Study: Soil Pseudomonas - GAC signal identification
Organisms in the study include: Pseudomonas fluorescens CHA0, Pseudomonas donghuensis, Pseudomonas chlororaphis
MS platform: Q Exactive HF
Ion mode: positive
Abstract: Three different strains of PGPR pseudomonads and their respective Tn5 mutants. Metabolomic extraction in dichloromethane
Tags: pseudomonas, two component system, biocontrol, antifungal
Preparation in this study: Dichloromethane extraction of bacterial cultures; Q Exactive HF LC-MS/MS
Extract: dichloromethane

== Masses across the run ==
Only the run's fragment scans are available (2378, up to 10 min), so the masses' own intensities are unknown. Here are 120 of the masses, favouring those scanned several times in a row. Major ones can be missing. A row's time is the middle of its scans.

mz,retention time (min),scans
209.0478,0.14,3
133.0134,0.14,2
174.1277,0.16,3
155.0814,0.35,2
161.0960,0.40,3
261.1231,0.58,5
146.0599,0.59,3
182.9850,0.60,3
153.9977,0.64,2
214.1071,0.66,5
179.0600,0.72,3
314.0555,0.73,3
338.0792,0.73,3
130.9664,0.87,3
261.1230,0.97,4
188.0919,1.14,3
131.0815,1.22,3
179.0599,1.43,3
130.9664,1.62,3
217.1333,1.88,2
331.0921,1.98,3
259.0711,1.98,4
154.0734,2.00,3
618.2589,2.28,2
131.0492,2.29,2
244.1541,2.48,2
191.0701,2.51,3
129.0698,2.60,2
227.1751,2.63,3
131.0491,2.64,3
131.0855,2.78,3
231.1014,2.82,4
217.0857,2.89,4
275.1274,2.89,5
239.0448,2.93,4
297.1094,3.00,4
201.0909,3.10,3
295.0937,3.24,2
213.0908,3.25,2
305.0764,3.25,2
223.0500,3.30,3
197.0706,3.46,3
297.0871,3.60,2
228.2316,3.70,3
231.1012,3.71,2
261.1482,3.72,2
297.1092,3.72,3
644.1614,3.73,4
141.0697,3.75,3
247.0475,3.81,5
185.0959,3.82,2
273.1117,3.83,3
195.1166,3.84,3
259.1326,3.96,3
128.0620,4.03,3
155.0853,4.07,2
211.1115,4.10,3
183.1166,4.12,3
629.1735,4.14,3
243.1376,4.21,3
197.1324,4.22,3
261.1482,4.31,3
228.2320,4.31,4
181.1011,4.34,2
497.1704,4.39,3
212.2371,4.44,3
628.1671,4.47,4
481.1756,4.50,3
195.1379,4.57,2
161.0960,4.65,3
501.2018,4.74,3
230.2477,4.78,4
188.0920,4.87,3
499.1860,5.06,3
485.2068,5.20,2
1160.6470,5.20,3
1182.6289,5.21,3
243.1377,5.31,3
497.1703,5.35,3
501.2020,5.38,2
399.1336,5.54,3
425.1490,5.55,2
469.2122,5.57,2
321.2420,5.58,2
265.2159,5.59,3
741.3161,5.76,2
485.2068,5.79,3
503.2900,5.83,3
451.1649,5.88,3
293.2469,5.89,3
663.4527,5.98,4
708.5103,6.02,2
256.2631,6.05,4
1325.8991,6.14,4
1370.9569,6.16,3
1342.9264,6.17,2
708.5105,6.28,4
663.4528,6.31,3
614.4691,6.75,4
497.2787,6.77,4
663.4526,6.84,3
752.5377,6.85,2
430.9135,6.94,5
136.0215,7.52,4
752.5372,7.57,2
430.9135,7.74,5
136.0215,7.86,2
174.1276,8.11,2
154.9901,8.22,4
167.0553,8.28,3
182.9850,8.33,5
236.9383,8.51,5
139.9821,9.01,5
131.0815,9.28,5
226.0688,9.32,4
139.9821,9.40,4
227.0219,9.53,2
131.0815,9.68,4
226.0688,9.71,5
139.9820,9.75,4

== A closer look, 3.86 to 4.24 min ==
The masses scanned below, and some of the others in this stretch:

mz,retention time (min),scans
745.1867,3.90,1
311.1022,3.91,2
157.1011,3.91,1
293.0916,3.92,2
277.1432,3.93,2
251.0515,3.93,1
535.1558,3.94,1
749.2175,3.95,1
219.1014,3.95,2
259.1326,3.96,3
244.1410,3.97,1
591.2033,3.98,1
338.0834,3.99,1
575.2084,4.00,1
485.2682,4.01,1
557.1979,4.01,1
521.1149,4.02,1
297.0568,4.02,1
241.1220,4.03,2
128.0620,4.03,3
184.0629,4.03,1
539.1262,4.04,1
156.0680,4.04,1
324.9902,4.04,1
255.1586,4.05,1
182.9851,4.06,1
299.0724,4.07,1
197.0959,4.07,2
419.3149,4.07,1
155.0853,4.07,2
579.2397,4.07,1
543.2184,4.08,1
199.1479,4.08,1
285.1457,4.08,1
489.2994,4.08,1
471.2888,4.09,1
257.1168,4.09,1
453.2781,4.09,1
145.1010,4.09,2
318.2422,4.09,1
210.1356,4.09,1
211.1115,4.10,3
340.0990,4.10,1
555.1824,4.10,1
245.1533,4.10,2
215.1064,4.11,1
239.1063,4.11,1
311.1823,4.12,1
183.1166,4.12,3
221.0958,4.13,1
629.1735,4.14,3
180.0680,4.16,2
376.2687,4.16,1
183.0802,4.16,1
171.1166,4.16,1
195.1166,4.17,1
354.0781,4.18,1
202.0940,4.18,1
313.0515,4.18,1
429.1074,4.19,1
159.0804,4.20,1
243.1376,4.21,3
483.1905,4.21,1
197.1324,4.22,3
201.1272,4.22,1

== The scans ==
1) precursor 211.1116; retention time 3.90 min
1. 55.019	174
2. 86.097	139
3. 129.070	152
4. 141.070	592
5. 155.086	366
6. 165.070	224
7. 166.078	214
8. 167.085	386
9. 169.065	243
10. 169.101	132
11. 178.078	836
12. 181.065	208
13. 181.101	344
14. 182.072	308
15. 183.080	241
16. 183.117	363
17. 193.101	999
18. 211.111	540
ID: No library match. No confident formula. Neutral losses: H2O to 193.101, CO to 183.117, CH2O to 181.101, C3H6 to 169.065. Low-mass fragments fit 155.086 C12H11+, 141.070 C11H9+, 129.070 C10H9+, 86.097 C5H12N+.

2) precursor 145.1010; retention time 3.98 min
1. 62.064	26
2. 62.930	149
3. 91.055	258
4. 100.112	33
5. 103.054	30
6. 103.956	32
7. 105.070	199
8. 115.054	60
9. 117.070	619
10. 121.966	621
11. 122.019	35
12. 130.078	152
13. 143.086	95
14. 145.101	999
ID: Composition C11H13+; not identified further. Confidence 1.00.
Peak formulas, by exact mass:
- 91.055 C7H7+ loss of C4H6
- 103.054 C8H7+ loss of C3H6
- 105.070 C8H9+ loss of C3H4
- 115.054 C9H7+ loss of C2H6
- 117.070 C9H9+ loss of C2H4
- 130.078 C10H10+•
- 145.101 precursor

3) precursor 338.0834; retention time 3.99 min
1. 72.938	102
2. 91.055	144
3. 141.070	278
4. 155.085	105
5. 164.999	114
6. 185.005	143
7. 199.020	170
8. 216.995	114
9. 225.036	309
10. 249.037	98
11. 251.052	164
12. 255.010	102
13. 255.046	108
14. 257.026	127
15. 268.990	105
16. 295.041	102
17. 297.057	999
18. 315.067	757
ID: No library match. No confident formula. Low-mass fragments fit 155.085 C12H11+, 141.070 C11H9+, 91.055 C7H7+.

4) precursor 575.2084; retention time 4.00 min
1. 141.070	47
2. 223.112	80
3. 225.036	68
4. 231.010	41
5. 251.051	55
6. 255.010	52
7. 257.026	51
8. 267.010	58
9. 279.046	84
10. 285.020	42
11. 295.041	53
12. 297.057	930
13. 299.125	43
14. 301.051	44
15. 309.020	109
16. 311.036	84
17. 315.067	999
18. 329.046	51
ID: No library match. Tentative formulas, best first: C24H35N2O14+, score 0.32.

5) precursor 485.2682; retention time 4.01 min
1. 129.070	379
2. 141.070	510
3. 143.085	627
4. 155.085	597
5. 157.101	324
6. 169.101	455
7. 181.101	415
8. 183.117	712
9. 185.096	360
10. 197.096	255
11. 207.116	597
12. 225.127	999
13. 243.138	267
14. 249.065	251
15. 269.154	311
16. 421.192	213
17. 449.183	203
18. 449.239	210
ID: Best ion formula, uncertain: C32H37O4+. Confidence 0.64.
Peak formulas, by exact mass:
- 129.070 C10H9+
- 141.070 C11H9+
- 143.085 C11H11+
- 155.085 C12H11+
- 157.101 C12H13+
- 169.101 C13H13+
- 181.101 C14H13+
- 183.117 C14H15+
- 185.096 C13H13O+
- 197.096 C14H13O+
- 207.116 C16H15+
- 225.127 C16H17O+
- 243.138 C16H19O2+
- 269.154 C18H21O2+

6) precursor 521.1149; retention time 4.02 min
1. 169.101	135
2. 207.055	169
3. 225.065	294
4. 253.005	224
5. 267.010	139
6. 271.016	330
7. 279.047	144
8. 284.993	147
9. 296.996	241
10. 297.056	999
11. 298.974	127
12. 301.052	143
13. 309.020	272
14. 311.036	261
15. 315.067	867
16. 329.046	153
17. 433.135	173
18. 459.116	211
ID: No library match. No confident formula. Low-mass fragments fit 169.101 C13H13+.

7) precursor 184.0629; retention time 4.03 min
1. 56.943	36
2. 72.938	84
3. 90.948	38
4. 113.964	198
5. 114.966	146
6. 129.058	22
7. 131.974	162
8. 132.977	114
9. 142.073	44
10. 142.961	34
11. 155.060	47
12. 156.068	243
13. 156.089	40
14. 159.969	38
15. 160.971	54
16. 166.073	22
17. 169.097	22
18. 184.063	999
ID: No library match. No confident formula. Neutral losses: CO to 156.068.

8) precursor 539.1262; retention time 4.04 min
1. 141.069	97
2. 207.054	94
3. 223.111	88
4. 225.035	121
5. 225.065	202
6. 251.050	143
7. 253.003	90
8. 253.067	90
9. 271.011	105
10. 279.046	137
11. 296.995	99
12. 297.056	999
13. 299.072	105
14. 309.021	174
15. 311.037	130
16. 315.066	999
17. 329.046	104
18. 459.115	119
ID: Level 4: C20H20F2N8O6S | [M+H]+.

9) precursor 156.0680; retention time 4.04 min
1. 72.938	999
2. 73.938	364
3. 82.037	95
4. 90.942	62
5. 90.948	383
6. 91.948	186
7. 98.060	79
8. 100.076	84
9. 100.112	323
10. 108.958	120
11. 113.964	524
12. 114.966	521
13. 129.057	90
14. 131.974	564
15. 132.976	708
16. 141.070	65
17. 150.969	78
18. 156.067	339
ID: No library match. No confident formula.

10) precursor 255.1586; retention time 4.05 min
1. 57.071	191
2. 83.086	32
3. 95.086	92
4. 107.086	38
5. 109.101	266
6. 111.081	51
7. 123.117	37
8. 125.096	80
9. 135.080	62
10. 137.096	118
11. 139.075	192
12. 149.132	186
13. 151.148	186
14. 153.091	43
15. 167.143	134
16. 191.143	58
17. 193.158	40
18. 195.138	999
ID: Likely formula C14H22O4 ([M+H]+, ion C14H23O4+). Confidence 0.91.
Peak formulas, by exact mass:
- 57.071 C4H9+
- 95.086 C7H11+
- 109.101 C8H13+
- 111.081 C7H11O+
- 125.096 C8H13O+
- 135.080 C9H11O+
- 137.096 C9H13O+
- 139.075 C8H11O2+
- 149.132 C11H17+
- 151.148 C11H19+
- 153.091 C9H13O2+
- 167.143 C11H19O+ loss of C3H4O3
- 191.143 C13H19O+ loss of CH2O2 + H2O
- 195.138 C12H19O2+ loss of C2H4O2

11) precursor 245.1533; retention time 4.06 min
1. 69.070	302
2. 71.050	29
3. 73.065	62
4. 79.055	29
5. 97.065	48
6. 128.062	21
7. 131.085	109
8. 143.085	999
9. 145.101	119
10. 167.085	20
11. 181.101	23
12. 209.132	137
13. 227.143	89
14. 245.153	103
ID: Composition C16H21O2+; not identified further. Confidence 1.00.
Peak formulas, by exact mass:
- 69.070 C5H9+
- 73.065 C4H9O+
- 97.065 C6H9O+
- 131.085 C10H11+
- 143.085 C11H11+
- 145.101 C11H13+
- 209.132 C16H17+ loss of 2 H2O
- 227.143 C16H19O+ loss of H2O
- 245.153 precursor

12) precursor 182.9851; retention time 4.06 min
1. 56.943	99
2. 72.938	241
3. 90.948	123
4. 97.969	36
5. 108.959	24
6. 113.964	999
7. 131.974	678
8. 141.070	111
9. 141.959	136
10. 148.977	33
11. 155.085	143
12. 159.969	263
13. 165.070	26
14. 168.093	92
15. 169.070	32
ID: Likely inorganic or metal-containing ion. Confidence 0.80.

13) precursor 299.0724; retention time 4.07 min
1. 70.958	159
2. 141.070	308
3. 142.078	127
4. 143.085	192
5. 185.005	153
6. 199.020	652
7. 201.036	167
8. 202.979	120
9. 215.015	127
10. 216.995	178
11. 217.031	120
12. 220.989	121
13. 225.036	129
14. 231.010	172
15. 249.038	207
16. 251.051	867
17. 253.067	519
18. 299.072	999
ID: Reads as iron adduct ion (FeC16H19O2+). Confidence 0.83.

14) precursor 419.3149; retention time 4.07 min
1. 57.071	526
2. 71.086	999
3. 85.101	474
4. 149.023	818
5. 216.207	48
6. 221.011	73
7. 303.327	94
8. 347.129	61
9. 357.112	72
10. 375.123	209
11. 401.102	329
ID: Likely formula C26H42O4 ([M+H]+, ion C26H43O4+). Confidence 0.95. Class: Benzene and substituted derivatives.
Peak formulas, by exact mass:
- 57.071 C4H9+
- 71.086 C5H11+
- 85.101 C6H13+
- 149.023 C8H5O3+

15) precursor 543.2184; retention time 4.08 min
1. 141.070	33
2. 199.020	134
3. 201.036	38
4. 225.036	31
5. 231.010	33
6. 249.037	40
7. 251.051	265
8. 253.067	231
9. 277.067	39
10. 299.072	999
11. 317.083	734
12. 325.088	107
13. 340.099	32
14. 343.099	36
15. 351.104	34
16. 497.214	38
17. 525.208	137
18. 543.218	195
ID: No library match. Tentative formulas, best first: C24H35N2O12+, score 0.88. Top candidate: [M+H]+ of C24H34N2O12. Under C24H35N2O12+: peaks explained: 525.208 C24H33N2O11+, 325.088 C10H17N2O10+, 317.083 C8H17N2O11+, 299.072 C8H15N2O10+, 253.067 C7H13N2O8+, 251.051 C7H11N2O8+, 199.020 C3H7N2O8+. Neutral losses: H2O to 525.208.

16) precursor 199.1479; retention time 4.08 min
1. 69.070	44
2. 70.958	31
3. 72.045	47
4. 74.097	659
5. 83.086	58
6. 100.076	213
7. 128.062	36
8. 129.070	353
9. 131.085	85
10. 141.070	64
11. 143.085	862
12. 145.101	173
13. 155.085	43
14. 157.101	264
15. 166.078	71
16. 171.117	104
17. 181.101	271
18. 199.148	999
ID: Best ion formula, uncertain: C15H19+. This spectrum alone may not be enough to confirm it. Confidence 0.84.
Peak formulas, by exact mass:
- 69.070 C5H9+
- 83.086 C6H11+
- 129.070 C10H9+ loss of C5H10
- 131.085 C10H11+ loss of C5H8
- 141.070 C11H9+ loss of C4H10
- 143.085 C11H11+ loss of C4H8
- 145.101 C11H13+ loss of C4H6
- 155.085 C12H11+ loss of C3H8
- 157.101 C12H13+ loss of C3H6
- 171.117 C13H15+ loss of C2H4
- 199.148 precursor

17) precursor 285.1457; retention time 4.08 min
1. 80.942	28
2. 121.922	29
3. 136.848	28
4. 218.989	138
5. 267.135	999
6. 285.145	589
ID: Best ion formula, uncertain: C16H22NaO3+. Confidence 0.59.
Peak formulas, by exact mass:
- 267.135 C16H20NaO2+ loss of H2O
- 285.145 precursor

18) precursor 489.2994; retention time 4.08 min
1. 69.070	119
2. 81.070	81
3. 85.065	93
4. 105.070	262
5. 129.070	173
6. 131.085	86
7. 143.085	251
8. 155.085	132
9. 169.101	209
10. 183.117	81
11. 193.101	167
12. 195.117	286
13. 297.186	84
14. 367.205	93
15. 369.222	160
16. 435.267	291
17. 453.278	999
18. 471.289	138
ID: Best ion formula, uncertain: C32H41O4+. Confidence 0.77.
Peak formulas, by exact mass:
- 69.070 C5H9+
- 81.070 C6H9+
- 85.065 C5H9O+
- 105.070 C8H9+
- 129.070 C10H9+
- 131.085 C10H11+
- 143.085 C11H11+
- 155.085 C12H11+
- 169.101 C13H13+
- 183.117 C14H15+
- 193.101 C15H13+
- 195.117 C15H15+
- 369.222 C27H29O+
- 435.267 C32H35O+ loss of 3 H2O
- 453.278 C32H37O2+ loss of 2 H2O
- 471.289 C32H39O3+ loss of H2O

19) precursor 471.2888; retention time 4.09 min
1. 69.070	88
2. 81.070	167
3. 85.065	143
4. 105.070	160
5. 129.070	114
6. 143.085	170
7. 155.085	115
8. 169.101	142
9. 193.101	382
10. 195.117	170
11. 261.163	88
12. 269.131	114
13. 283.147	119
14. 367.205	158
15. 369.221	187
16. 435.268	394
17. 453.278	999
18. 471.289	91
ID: Best ion formula, uncertain: C32H39O3+. Confidence 0.65.
Peak formulas, by exact mass:
- 69.070 C5H9+
- 81.070 C6H9+
- 85.065 C5H9O+
- 105.070 C8H9+
- 129.070 C10H9+
- 143.085 C11H11+
- 155.085 C12H11+
- 169.101 C13H13+
- 193.101 C15H13+
- 195.117 C15H15+
- 261.163 C20H21+
- 367.205 C27H27O+
- 369.221 C27H29O+
- 435.268 C32H35O+ loss of 2 H2O
- 453.278 C32H37O2+ loss of H2O
- 471.289 precursor

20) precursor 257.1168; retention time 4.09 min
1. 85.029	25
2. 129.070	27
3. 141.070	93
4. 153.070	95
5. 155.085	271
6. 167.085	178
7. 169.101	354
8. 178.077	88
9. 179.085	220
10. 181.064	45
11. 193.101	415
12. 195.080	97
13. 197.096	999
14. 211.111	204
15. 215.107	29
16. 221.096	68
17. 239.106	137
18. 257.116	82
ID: Composition C16H17O3+; not identified further. Confidence 1.00.
Peak formulas, by exact mass:
- 141.070 C11H9+
- 153.070 C12H9+
- 155.085 C12H11+
- 167.085 C13H11+ loss of C3H6O3
- 169.101 C13H13+ loss of C3H4O3
- 179.085 C14H11+ loss of C2H6O3
- 181.064 C13H9O+ loss of C3H8O2
- 193.101 C15H13+ loss of CH2O2 + H2O
- 195.080 C14H11O+ loss of C2H6O2
- 197.096 C14H13O+ loss of C2H4O2
- 211.111 C15H15O+ loss of CH2O2
- 221.096 C16H13O+ loss of 2 H2O
- 239.106 C16H15O2+ loss of H2O
- 257.116 precursor
Structure candidates, most likely first:
- 2-(6-oxo-7,8,9,10-tetrahydrophenanthren-8a-yl)acetic acid, O=C(O)CC12CCC(=O)C=C1c1ccccc1CC2 as [M+H]+ (0.05)
- 3-[1-(2-carboxyethyl)-4H-naphthalen-1-yl]propanoic acid, O=C(O)CCC1(CCC(=O)O)C=CCc2ccccc21 as [M+H-H2O]+ (0.04)
- 2-(4-methyl-1,2-dihydrobenzo[f]isochromen-4-yl)acetic acid, CC1(CC(=O)O)OCCc2c1ccc1ccccc21 as [M+H]+ (0.04)
- O=C(O)CC1CC2CCc3ccccc3C2=CC1=O as [M+H]+ (0.03)
- other (0.84)

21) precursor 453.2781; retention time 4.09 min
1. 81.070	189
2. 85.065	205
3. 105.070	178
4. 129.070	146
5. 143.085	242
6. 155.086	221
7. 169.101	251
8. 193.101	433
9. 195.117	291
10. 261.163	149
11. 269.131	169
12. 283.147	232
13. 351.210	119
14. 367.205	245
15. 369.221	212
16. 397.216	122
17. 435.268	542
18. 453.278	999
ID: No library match. Tentative formulas, best first: C32H37O2+, score 0.84; C24H41N2O4S+, score 0.16. Under C32H37O2+: peaks explained: 435.268 C32H35O+, 397.216 C28H29O2+, 369.221 C27H29O+, 367.205 C27H27O+, 261.163 C20H21+, 195.117 C15H15+, 193.101 C15H13+, 169.101 C13H13+, 155.086 C12H11+, 143.085 C11H11+, 129.070 C10H9+, 105.070 C8H9+, 85.065 C5H9O+, 81.070 C6H9+. Neutral losses: H2O to 435.268, C4H8 to 397.216.

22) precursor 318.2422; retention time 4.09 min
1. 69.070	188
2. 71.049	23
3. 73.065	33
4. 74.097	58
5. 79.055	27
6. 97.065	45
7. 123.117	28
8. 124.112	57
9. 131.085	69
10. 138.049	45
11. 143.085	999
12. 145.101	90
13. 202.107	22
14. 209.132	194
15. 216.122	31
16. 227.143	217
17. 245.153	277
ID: Composition C20H32NO2+; not identified further. Confidence 0.97.
Peak formulas, by exact mass:
- 69.070 C5H9+
- 74.097 C4H12N+
- 97.065 C6H9O+
- 124.112 C8H14N+
- 131.085 C10H11+
- 143.085 C11H11+
- 145.101 C11H13+
- 245.153 C16H21O2+ loss of C4H11N

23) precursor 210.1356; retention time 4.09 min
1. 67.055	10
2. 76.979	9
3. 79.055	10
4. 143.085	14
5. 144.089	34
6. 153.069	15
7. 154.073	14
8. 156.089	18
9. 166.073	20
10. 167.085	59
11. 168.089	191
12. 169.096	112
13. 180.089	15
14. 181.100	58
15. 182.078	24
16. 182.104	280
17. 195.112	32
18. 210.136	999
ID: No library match. No confident formula. Neutral losses: C2H4 to 182.104, C3H6 to 168.089.

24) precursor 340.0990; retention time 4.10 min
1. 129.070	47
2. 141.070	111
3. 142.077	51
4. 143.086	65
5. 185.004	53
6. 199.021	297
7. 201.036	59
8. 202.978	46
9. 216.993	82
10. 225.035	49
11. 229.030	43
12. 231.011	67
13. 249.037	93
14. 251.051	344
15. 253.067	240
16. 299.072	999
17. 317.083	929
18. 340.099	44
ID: Reads as iron adduct ion (FeC18H22NO2+). Confidence 0.67.

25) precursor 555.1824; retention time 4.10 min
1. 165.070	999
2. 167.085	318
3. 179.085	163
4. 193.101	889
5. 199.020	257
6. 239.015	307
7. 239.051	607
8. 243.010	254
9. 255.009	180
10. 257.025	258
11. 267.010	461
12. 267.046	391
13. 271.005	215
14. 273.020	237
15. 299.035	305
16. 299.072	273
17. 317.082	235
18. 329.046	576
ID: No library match. Tentative formulas, best first: C24H31N2O13+, score 0.15.

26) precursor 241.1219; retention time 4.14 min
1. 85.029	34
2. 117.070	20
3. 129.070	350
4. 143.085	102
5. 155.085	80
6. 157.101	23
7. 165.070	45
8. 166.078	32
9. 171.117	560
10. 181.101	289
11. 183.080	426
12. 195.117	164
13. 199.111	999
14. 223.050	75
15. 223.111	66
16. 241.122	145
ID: Composition C16H17O2+; not identified further. Confidence 1.00.
Peak formulas, by exact mass:
- 129.070 C10H9+
- 143.085 C11H11+ loss of C5H6O2
- 155.085 C12H11+ loss of C4H6O2
- 165.070 C13H9+ loss of C3H8O2
- 171.117 C13H15+ loss of C3H2O2
- 181.101 C14H13+ loss of C2H4O2
- 183.080 C13H11O+ loss of C3H6O
- 195.117 C15H15+ loss of CH2O2
- 199.111 C14H15O+ loss of C2H2O
- 223.111 C16H15O+ loss of H2O
- 241.122 precursor

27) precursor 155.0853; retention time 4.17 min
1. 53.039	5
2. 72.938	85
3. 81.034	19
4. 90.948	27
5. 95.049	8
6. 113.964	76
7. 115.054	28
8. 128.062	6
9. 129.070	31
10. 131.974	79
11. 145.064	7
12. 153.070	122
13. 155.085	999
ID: Composition C12H11+; not identified further. May be an in-source fragment.

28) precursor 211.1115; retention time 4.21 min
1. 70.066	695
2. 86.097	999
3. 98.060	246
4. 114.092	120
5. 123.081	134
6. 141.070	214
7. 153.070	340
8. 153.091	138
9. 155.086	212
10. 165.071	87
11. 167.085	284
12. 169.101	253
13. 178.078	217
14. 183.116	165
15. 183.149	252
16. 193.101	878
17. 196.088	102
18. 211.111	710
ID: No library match. No confident formula. Neutral losses: H2O to 193.101, CO to 183.116, C2H2O to 169.101. Low-mass fragments fit 155.086 C12H11+, 141.070 C11H9+, 86.097 C5H12N+.

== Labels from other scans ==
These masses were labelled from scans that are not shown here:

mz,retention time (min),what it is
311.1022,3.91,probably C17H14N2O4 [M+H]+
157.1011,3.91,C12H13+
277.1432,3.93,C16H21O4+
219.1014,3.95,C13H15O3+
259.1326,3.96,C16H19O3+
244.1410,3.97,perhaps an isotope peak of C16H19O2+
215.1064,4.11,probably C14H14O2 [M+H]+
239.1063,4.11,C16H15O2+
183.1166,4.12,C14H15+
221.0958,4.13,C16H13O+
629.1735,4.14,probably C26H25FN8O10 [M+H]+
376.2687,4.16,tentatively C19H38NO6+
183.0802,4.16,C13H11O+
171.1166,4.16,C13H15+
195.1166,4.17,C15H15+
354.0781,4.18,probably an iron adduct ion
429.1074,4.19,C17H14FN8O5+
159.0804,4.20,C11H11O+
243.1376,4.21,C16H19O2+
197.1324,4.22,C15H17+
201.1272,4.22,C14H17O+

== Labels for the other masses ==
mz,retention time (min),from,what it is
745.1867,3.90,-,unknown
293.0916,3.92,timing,probably [M+H-H2O]+ of the molecule that gives 311.1022 (C17H14N2O4)
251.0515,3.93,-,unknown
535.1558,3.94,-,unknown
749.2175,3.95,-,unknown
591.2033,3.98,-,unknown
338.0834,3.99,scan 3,unknown
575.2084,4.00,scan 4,unknown
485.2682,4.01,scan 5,tentatively C32H37O4+
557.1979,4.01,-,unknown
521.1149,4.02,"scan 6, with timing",probably [M+H-H2O]+ of the molecule that gives 539.1262 (C20H20F2N8O6S)
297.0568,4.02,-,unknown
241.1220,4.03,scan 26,C16H17O2+
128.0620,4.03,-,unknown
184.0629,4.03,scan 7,unknown
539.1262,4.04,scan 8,probably C20H20F2N8O6S [M+H]+
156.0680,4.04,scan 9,unknown
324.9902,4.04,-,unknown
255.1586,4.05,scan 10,probably C14H22O4 [M+H]+
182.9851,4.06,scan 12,probably an inorganic or metal-containing ion
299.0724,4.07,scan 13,probably an iron adduct ion
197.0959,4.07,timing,probably [M+H-H2O]+ of the molecule that gives 215.1064 (C14H14O2)
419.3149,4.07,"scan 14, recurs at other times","probably C26H42O4 [M+H]+ (perhaps background, or a peak's tail)"
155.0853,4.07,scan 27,probably C12H11+
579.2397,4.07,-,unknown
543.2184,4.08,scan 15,unknown
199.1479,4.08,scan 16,tentatively C15H19+
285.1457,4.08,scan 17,tentatively C16H22NaO3+
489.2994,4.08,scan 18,tentatively C32H41O4+
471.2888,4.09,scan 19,tentatively C32H39O3+
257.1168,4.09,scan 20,C16H17O3+
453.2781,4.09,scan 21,unknown
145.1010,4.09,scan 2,C11H13+
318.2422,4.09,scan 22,C20H32NO2+
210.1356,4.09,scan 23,unknown
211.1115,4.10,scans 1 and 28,unknown
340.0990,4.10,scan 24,probably an iron adduct ion
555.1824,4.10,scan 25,unknown
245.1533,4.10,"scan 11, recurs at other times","C16H21O2+ (perhaps background, or a peak's tail)"
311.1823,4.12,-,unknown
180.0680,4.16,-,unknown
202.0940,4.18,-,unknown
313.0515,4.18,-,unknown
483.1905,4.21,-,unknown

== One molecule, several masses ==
- At 3.91 min, 2 masses probably come from one molecule, C17H14N2O4: 311.1022 [M+H]+ and 293.0916 [M+H-H2O]+.
- At 4.04 min, 2 masses probably come from one molecule, C20H20F2N8O6S: 539.1262 [M+H]+ and 521.1149 [M+H-H2O]+.
- At 4.11 min, 2 masses probably come from one molecule, C14H14O2: 215.1064 [M+H]+ and 197.0959 [M+H-H2O]+.